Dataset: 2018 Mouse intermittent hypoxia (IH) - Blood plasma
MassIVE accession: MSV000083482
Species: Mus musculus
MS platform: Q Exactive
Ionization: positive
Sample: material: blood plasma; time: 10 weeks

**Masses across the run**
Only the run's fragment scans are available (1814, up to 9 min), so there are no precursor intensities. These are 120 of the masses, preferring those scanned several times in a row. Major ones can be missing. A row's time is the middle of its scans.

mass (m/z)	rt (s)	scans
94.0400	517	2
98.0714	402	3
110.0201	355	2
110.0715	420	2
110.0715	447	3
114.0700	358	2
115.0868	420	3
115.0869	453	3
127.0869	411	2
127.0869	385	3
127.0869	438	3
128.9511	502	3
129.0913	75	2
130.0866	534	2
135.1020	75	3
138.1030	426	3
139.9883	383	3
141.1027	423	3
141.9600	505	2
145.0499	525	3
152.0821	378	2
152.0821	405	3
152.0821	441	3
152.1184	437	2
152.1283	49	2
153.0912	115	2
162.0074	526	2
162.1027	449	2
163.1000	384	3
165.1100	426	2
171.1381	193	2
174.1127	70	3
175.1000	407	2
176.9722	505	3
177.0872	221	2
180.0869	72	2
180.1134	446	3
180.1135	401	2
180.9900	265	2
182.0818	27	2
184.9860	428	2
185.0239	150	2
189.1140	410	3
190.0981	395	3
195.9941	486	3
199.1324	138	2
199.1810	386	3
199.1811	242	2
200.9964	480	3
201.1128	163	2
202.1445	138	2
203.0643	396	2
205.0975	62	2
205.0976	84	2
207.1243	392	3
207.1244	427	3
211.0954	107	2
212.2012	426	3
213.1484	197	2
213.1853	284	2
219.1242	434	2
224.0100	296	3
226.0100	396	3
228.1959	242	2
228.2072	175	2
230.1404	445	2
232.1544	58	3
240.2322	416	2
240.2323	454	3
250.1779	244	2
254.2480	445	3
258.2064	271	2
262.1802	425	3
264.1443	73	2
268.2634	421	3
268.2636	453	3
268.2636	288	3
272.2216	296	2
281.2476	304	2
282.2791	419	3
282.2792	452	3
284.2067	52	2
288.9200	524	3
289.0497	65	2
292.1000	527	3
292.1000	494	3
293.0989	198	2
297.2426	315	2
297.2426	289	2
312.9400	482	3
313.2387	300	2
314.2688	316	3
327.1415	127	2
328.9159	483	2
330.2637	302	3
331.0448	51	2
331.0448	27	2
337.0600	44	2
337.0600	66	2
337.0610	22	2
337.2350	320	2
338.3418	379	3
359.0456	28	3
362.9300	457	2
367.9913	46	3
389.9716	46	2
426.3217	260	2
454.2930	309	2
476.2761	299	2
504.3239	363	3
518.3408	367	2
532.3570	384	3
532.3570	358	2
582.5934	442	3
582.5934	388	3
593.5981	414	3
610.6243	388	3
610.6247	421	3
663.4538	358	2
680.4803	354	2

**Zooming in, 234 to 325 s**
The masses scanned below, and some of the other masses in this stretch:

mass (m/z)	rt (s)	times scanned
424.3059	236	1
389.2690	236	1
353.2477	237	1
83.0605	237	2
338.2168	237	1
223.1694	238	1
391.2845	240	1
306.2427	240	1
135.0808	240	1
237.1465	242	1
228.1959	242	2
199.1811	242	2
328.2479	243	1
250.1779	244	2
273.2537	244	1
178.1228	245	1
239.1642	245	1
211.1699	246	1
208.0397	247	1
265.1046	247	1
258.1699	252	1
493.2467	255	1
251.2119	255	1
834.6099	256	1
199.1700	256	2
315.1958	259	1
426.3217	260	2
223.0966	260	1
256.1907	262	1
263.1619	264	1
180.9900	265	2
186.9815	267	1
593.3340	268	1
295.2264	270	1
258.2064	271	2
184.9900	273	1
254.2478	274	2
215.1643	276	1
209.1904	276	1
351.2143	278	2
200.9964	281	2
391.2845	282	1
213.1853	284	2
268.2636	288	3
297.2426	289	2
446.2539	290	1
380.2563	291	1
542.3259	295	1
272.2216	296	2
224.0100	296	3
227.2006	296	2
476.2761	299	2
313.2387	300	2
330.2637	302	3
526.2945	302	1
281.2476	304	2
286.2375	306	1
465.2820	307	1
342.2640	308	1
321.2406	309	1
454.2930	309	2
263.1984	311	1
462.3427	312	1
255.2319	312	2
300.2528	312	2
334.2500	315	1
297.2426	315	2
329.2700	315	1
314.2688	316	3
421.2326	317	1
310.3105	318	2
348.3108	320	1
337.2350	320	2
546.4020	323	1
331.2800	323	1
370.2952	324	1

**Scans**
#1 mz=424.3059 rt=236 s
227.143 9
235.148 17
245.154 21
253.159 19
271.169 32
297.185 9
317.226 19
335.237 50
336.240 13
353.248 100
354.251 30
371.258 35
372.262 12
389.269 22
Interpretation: Tentatively 7-Ketodeoxycholic acid, CC(CCC(=O)O)C1CCC2C3C(=O)CC4CC(O)CCC4(C)C3CC(O)C12C (C24H38O5, [M+NH4]+).
Peak assignments:
- 227.143: C16H19O+
- 335.237: C24H31O+
- 353.248: C24H33O2+
- 371.258: C24H35O3+ (2 H2O + NH3 lost)
- 389.269: C24H37O4+ (H2O + NH3 lost)
Possible structures for C24H38O5 [M+NH4]+ (probability):
- 7-Ketodeoxycholic acid, CC(CCC(=O)O)C1CCC2C3C(=O)CC4CC(O)CCC4(C)C3CC(O)C12C, p=0.67
- none of these, p=0.33

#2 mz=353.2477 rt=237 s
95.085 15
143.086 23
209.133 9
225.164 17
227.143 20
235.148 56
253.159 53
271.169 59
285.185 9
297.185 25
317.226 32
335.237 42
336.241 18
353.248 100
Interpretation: Composition C24H33O2+; not identified further. Class: Steroids and steroid derivatives. May be an in-source fragment.
Peak assignments:
- 95.085: C7H11+
- 143.086: C11H11+
- 209.133: C16H17+ (C8H16O2 lost)
- 225.164: C17H21+ (C7H12O2 lost)
- 227.143: C16H19O+ (C8H14O lost)
- 235.148: C18H19+ (C6H14O2 lost)
- 253.159: C18H21O+ (C6H12O lost)
- 271.169: C18H23O2+ (C6H10 lost)
- 285.185: C19H25O2+ (C5H8 lost)
- 297.185: C20H25O2+ (C4H8 lost)
- 317.226: C24H29+ (2 H2O lost)
- 335.237: C24H31O+ (H2O lost)
- 353.248: C24H33O2+ precursor

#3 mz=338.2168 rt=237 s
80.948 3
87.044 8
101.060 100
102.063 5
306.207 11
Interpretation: Candidate ion formulas, none certain: C15H32NO7+, score 0.38. By mass alone: 101.060 C5H9O2+, 87.044 C4H7O2+.

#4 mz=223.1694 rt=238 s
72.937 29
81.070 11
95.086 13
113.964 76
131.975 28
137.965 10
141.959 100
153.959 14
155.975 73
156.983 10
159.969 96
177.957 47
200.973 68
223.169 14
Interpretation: Best ion formula, uncertain: C14H23O2+. Much of the strong signal is not assigned to this ion.

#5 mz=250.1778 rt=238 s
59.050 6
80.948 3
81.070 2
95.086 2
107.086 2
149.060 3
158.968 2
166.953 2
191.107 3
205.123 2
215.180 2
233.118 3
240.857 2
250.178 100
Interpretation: Composition C13H25NNaO2+; not identified further. Another ion of the same compound would help confirm this.

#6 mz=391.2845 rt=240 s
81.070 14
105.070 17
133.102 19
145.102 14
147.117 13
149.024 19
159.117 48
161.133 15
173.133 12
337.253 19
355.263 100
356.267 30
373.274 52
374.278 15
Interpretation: [M+H-H2O]+ of C24H40O5; probably cholic acid, CC(CCC(=O)O)C1CCC2C3C(O)CC4CC(O)CCC4(C)C3CC(O)C12C or a near isomer.
Peak assignments:
- 81.070: C6H9+
- 105.070: C8H9+
- 133.102: C10H13+
- 145.102: C11H13+
- 147.117: C11H15+
- 149.024: C8H5O3+
- 159.117: C12H15+
- 161.133: C12H17+
- 173.133: C13H17+
- 337.253: C24H33O+ (3 H2O lost)
- 355.263: C24H35O2+ (2 H2O lost)
- 373.274: C24H37O3+ (H2O lost)
Possible structures (probability):
- cholic acid, CC(CCC(=O)O)C1CCC2C3C(O)CC4CC(O)CCC4(C)C3CC(O)C12C as [M+H-H2O]+, p=0.35
- CC(CCC(=O)O)C1CCC2C3CCC4CC(O)CCC4(C)C34OC4CC12C as [M+H]+, p=0.04
- 3beta-Hydroxy-11-oxo-5beta-cholan-24-oic Acid, CC(CCC(=O)O)C1CCC2C3CCC4CC(O)CCC4(C)C3C(=O)CC12C as [M+H]+, p=0.04
- CC(CCC(=O)O)C1CCC2C3C(O)CC4CC(O)CCC4(C)C3C(O)CC12C as [M+H-H2O]+, p=0.04
- 3alpha,12alpha,15alpha-Trihydroxy-5beta-cholan-24-oic Acid, CC(CCC(=O)O)C1CC(O)C2C3CCC4CC(O)CCC4(C)C3CC(O)C12C as [M+H-H2O]+, p=0.04
- none of these, p=0.49

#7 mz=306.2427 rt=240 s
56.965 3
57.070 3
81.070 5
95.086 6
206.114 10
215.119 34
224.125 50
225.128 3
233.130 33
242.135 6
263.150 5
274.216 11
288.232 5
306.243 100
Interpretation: Composition C19H32NO2+; not identified further. This scan alone may not settle the call. Much of the strong signal is not assigned to this ion.

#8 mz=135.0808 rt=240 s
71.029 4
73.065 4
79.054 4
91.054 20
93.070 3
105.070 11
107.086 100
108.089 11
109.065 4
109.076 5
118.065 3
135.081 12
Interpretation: C9H11O+; most likely C9H10O as [M+H]+. No structure assigned. Class: Benzene and substituted derivatives.
Peak assignments:
- 91.054: C7H7+ (C2H4O lost)
- 105.070: C8H9+ (CH2O lost)
- 107.086: C8H11+ (CO lost)
- 135.081: C9H11O+ precursor
Possible structures for C9H10O [M+H]+ (probability):
- 3,4-Dimethylbenzaldehyde, Cc1ccc(C=O)cc1C, p=0.15
- 2,4-Dimethylbenzaldehyde, Cc1ccc(C=O)c(C)c1, p=0.07
- 3,5-Dimethylbenzaldehyde, Cc1cc(C)cc(C=O)c1, p=0.04
- none of these, p=0.74

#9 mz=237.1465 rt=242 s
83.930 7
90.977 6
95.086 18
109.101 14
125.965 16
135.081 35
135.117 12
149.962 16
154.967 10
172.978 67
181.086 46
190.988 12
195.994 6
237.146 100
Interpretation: Best ion formula, uncertain: C12H22NaO3+.

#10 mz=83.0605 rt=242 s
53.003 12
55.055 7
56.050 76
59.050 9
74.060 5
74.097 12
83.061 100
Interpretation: C4H7N2+; most likely C4H6N2 as [M+H]+. No structure assigned.
Peak assignments:
- 56.050: C3H6N+ (HCN lost)
- 83.061: C4H7N2+ precursor
Possible structures for C4H6N2 [M+H]+ (probability):
- Fomepizole, Cc1cn[nH]c1, p=0.42
- 4-methylimidazole, Cc1cnc[nH]1, p=0.08
- none of these, p=0.50

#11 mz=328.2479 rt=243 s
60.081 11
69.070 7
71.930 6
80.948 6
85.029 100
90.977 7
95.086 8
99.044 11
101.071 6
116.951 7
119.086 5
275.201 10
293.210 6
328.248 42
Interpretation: C18H34NO4+; most likely C18H33NO4 as [M+H]+. No structure assigned.
Peak assignments:
- 60.081: C3H10N+
- 69.070: C5H9+
- 85.029: C4H5O2+
- 95.086: C7H11+
- 99.044: C5H7O2+
- 119.086: C9H11+
- 275.201: C18H27O2+ (2 H2O + NH3 lost)
- 328.248: C18H34NO4+ precursor

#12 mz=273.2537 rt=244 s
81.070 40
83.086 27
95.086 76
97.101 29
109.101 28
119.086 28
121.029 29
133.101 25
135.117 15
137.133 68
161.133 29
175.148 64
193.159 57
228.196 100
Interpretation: The ion at 137.133 would be the monomer if this is a proton-bound dimer. Candidate ion formulas, none certain: C15H33N2O2+, score 0.20. Neutral losses: C2H7N to 228.196. By mass alone: 109.101 C8H13+, 97.101 C7H13+, 95.086 C7H11+, 83.086 C6H11+, 81.070 C6H9+.

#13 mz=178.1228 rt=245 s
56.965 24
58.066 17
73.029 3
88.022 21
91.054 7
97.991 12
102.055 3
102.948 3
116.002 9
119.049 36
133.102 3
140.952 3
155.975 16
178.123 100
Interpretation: Best ion formula, uncertain: C11H16NO+.

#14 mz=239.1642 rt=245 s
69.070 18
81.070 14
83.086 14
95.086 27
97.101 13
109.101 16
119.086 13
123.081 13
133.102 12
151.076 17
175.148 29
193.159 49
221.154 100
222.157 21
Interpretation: Level 3: C14H22O3 | [M+H]+ | 3,4-Dimethyl-5-pentyl-2-furanpropanoic acid or isomer | CCCCCc1oc(CCC(=O)O)c(C)c1C. Compound class: Lipids and lipid-like molecules / Fatty Acyls.
Peak assignments:
- 69.070: C5H9+ (C9H14O3 lost)
- 81.070: C6H9+ (C8H14O3 lost)
- 95.086: C7H11+ (C7H12O3 lost)
- 109.101: C8H13+ (C6H10O3 lost)
- 119.086: C9H11+ (C5H12O3 lost)
- 123.081: C8H11O+ (C6H12O2 lost)
- 133.102: C10H13+ (C4H10O3 lost)
- 151.076: C9H11O2+ (C5H12O lost)
- 175.148: C13H19+ (CH2O2 + H2O lost)
- 193.159: C13H21O+ (CH2O2 lost)
- 221.154: C14H21O2+ (H2O lost)

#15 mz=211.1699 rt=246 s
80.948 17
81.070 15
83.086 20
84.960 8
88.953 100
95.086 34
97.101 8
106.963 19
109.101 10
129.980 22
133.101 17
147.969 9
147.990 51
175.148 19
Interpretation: Composition C13H23O2+; not identified further. Much of the strong signal is not assigned to this ion.

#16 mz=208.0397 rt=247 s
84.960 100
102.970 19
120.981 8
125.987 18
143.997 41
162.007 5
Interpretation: Reads as calcium adduct ion (CaC7H10N3O2+).

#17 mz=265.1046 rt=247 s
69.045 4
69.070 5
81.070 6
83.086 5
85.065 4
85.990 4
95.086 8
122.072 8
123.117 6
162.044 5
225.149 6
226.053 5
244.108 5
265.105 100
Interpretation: Best ion formula, uncertain: C12H18NaO5+. This scan alone may not settle the call.

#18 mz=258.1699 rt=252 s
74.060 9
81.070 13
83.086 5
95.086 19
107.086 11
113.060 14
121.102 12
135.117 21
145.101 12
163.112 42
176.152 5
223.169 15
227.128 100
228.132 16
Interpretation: C13H24NO4+; most likely C13H20O4 as [M+NH4]+. No structure assigned.
Peak assignments:
- 81.070: C6H9+ (C7H15NO4 lost)
- 83.086: C6H11+ (C7H13NO4 lost)
- 95.086: C7H11+ (C6H13NO4 lost)
- 107.086: C8H11+ (C5H13NO4 lost)
- 113.060: C6H9O2+ (C7H15NO2 lost)
- 121.102: C9H13+ (C4H11NO4 lost)
- 135.117: C10H15+ (C3H9NO4 lost)
- 145.101: C11H13+
- 163.112: C11H15O+
- 227.128: C12H19O4+ (CH5N lost)

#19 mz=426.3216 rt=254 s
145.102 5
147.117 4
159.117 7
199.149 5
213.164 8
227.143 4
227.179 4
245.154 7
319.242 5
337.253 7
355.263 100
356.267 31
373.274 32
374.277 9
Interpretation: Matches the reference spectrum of cholic acid. Formula C24H40O5, ion [M+NH4]+, structure CC(CCC(=O)O)C1CCC2C3C(O)CC4CC(O)CCC4(C)C3CC(O)C12C.
Peak assignments:
- 145.102: C11H13+
- 147.117: C11H15+
- 159.117: C12H15+
- 199.149: C15H19+
- 213.164: C16H21+
- 227.143: C16H19O+
- 227.179: C17H23+
- 337.253: C24H33O+
- 355.263: C24H35O2+
- 373.274: C24H37O3+ (2 H2O + NH3 lost)

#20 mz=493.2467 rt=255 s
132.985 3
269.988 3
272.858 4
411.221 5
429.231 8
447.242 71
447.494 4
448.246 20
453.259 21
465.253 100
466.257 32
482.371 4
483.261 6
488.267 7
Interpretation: Neutral losses: CO to 465.253, CH2O2 to 447.242.

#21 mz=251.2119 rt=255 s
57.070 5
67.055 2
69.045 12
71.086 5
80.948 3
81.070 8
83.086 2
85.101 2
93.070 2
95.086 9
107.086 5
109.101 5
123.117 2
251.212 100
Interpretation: C15H27N2O+; most likely C15H26N2O as [M+H]+. No structure assigned.
Peak assignments:
- 57.070: C4H9+ (C11H18N2O lost)
- 67.055: C5H7+ (C10H20N2O lost)
- 69.045: C3H5N2+ (C12H22O lost)
- 71.086: C5H11+ (C10H16N2O lost)
- 81.070: C6H9+ (C9H18N2O lost)
- 83.086: C6H11+ (C9H16N2O lost)
- 85.101: C6H13+ (C9H14N2O lost)
- 93.070: C7H9+ (C8H18N2O lost)
- 95.086: C7H11+ (C8H16N2O lost)
- 107.086: C8H11+ (C7H16N2O lost)
- 109.101: C8H13+ (C7H14N2O lost)
- 123.117: C9H15+ (C6H12N2O lost)
- 251.212: C15H27N2O+ precursor
Possible structures for C15H26N2O [M+H]+ (probability):
- 1-imidazol-1-yldodecan-3-one, CCCCCCCCCC(=O)CCn1ccnc1, p=0.53
- none of these, p=0.47

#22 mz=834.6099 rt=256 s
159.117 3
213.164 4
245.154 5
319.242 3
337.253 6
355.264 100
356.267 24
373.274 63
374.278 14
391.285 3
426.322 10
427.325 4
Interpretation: Comes out with scan 19, and together they fit one molecule, C24H40O5, as [M+NH4]+ there and [2M+NH4]+ here. So this ion is probably C48H84NO10+.
Peak assignments:
- 245.154: C16H21O2+
- 337.253: C24H33O+
- 355.264: C24H35O2+
- 373.274: C24H37O3+
- 426.322: C24H44NO5+

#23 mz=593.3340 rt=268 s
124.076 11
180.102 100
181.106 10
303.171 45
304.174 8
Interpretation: Tentatively Urobilinogen, CCC1=C(C)C(Cc2[nH]c(Cc3[nH]c(CC4NC(=O)C(C)=C4CC)c(C)c3CCC(=O)O)c(CCC(=O)O)c2C)NC1=O (C33H44N4O6, [M+H]+). Class: Tetrapyrroles and derivatives.
Peak assignments:
- 124.076: C7H10NO+
- 180.102: C10H14NO2+
- 303.171: C17H23N2O3+
Possible structures for C33H44N4O6 [M+H]+ (probability):
- Urobilinogen, CCC1=C(C)C(Cc2[nH]c(Cc3[nH]c(CC4NC(=O)C(C)=C4CC)c(C)c3CCC(=O)O)c(CCC(=O)O)c2C)NC1=O, p=0.65
- CCC1=C(C)C(Cc2[nH]c(Cc3[nH]c(CC4NC(=O)C(CC)=C4C)c(C)c3CCC(=O)O)c(CCC(=O)O)c2C)NC1=O, p=0.06
- none of these, p=0.29

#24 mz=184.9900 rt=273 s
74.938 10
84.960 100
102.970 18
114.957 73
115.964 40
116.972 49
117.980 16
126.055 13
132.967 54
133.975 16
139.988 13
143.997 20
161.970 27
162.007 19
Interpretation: Likely inorganic or metal-containing ion.

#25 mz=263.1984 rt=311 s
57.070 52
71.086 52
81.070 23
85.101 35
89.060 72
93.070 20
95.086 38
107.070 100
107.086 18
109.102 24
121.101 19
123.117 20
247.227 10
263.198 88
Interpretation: By mass alone: 123.117 C9H15+, 109.102 C8H13+, 107.070 C4H11O3+, 95.086 C7H11+, 89.060 C4H9O2+, 85.101 C6H13+, 81.070 C6H9+, 71.086 C5H11+, 57.070 C4H9+. Often a marker: 89.060 (polyethylene glycol unit); isomers are possible.

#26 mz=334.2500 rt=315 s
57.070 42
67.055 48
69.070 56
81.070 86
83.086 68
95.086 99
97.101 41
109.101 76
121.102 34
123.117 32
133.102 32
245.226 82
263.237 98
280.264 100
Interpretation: By mass alone: 133.102 C10H13+, 123.117 C9H15+, 121.102 C9H13+, 109.101 C8H13+, 97.101 C7H13+, 95.086 C7H11+, 83.086 C6H11+, 81.070 C6H9+, 69.070 C5H9+, 67.055 C5H7+, 57.070 C4H9+.

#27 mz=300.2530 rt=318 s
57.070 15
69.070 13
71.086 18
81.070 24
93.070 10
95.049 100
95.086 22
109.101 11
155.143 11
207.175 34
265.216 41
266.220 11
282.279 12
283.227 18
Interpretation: Best ion formula, uncertain: C17H34NO3+.
Peak assignments:
- 57.070: C4H9+
- 69.070: C5H9+
- 71.086: C5H11+
- 81.070: C6H9+
- 93.070: C7H9+
- 95.049: C6H7O+
- 95.086: C7H11+
- 109.101: C8H13+ (C9H21NO3 lost)
- 155.143: C10H19O+ (C7H15NO2 lost)
- 207.175: C14H23O+
- 265.216: C17H29O2+ (H2O + NH3 lost)
- 283.227: C17H31O3+ (NH3 lost)

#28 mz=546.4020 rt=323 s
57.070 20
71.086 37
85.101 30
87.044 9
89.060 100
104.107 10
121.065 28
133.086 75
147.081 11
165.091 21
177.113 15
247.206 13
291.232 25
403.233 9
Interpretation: Composition C29H56NO8+; not identified further. Class: Benzene and substituted derivatives.
Peak assignments:
- 57.070: C4H9+
- 71.086: C5H11+
- 85.101: C6H13+
- 87.044: C4H7O2+
- 121.065: C8H9O+
- 147.081: C10H11O+
- 165.091: C10H13O2+
- 247.206: C17H27O+
- 291.232: C19H31O2+
- 403.233: C20H35O8+ (C9H21N lost)

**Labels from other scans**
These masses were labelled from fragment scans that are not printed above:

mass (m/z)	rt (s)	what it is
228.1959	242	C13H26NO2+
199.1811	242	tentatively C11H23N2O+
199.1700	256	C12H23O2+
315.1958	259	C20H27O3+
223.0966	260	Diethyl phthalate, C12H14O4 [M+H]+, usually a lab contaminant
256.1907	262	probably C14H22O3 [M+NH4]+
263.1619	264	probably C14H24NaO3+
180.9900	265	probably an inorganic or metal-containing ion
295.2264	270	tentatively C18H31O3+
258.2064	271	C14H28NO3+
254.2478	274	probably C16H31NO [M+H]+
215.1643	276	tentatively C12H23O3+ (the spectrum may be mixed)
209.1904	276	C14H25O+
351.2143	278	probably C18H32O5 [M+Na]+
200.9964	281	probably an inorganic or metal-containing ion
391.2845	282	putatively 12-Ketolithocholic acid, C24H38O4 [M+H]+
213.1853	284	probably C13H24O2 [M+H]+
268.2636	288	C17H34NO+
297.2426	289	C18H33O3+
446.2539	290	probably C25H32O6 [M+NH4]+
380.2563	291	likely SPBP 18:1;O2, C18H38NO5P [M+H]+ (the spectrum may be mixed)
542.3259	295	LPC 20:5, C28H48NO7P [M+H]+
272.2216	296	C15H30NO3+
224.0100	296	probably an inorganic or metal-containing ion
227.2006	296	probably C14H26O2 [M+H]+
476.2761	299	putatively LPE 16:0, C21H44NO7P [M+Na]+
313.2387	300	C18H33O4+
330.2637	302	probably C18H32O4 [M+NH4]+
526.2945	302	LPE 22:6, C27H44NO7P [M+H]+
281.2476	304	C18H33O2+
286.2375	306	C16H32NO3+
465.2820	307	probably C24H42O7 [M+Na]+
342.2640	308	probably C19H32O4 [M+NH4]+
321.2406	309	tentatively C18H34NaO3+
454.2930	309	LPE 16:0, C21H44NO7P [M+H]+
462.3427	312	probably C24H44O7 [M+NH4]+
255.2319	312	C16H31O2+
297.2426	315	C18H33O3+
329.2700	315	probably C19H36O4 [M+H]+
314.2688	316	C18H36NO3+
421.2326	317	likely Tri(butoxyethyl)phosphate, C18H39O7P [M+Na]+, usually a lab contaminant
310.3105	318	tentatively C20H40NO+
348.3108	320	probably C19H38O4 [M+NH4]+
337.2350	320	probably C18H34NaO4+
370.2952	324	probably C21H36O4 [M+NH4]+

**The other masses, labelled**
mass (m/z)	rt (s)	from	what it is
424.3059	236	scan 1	tentatively 7-Ketodeoxycholic acid, C24H38O5 [M+NH4]+
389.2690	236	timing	probably [M+H-H2O]+ of the molecule that gives 424.3059 (tentatively 7-Ketodeoxycholic acid)
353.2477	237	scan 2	C24H33O2+
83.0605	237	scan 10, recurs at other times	probably C4H6N2 [M+H]+ (perhaps background, or a peak's tail)
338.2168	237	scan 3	not assigned
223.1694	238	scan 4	tentatively C14H23O2+ (the spectrum may be mixed)
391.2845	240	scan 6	likely cholic acid or an isomer, C24H40O5 [M+H-H2O]+
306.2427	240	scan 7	probably C19H32NO2+ (the spectrum may be mixed)
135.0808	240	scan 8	probably C9H10O [M+H]+
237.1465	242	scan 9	tentatively C12H22NaO3+
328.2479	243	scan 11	probably C18H33NO4 [M+H]+
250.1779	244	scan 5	probably C13H25NNaO2+
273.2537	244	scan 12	not assigned
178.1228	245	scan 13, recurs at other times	tentatively C11H16NO+ (perhaps background, or a peak's tail)
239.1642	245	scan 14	tentatively 3,4-Dimethyl-5-pentyl-2-furanpropanoic acid or an isomer, C14H22O3 [M+H]+
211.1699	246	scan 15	probably C13H23O2+ (the spectrum may be mixed)
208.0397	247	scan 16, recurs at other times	probably a calcium adduct ion (perhaps background, or a peak's tail)
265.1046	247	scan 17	tentatively C12H18NaO5+
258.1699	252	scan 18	probably C13H20O4 [M+NH4]+
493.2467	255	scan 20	not assigned
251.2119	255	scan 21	probably C15H26N2O [M+H]+
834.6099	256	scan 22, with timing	probably [2M+NH4]+ of the molecule that gives 426.3217 (putatively cholic acid)
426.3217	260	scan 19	putatively cholic acid, C24H40O5 [M+NH4]+
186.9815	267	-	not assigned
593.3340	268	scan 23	tentatively Urobilinogen, C33H44N4O6 [M+H]+
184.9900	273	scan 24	probably an inorganic or metal-containing ion
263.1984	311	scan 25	not assigned
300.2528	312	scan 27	tentatively C17H34NO3+
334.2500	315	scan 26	not assigned
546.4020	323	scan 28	C29H56NO8+
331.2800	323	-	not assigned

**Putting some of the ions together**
- At 236 s, 2 masses probably come from one molecule, tentatively 7-Ketodeoxycholic acid (C24H38O5): 424.3059 [M+NH4]+ and 389.2690 [M+H-H2O]+.
- At 260 s, 2 masses probably come from one molecule, putatively cholic acid (C24H40O5): 426.3217 [M+NH4]+ and 834.6099 [2M+NH4]+.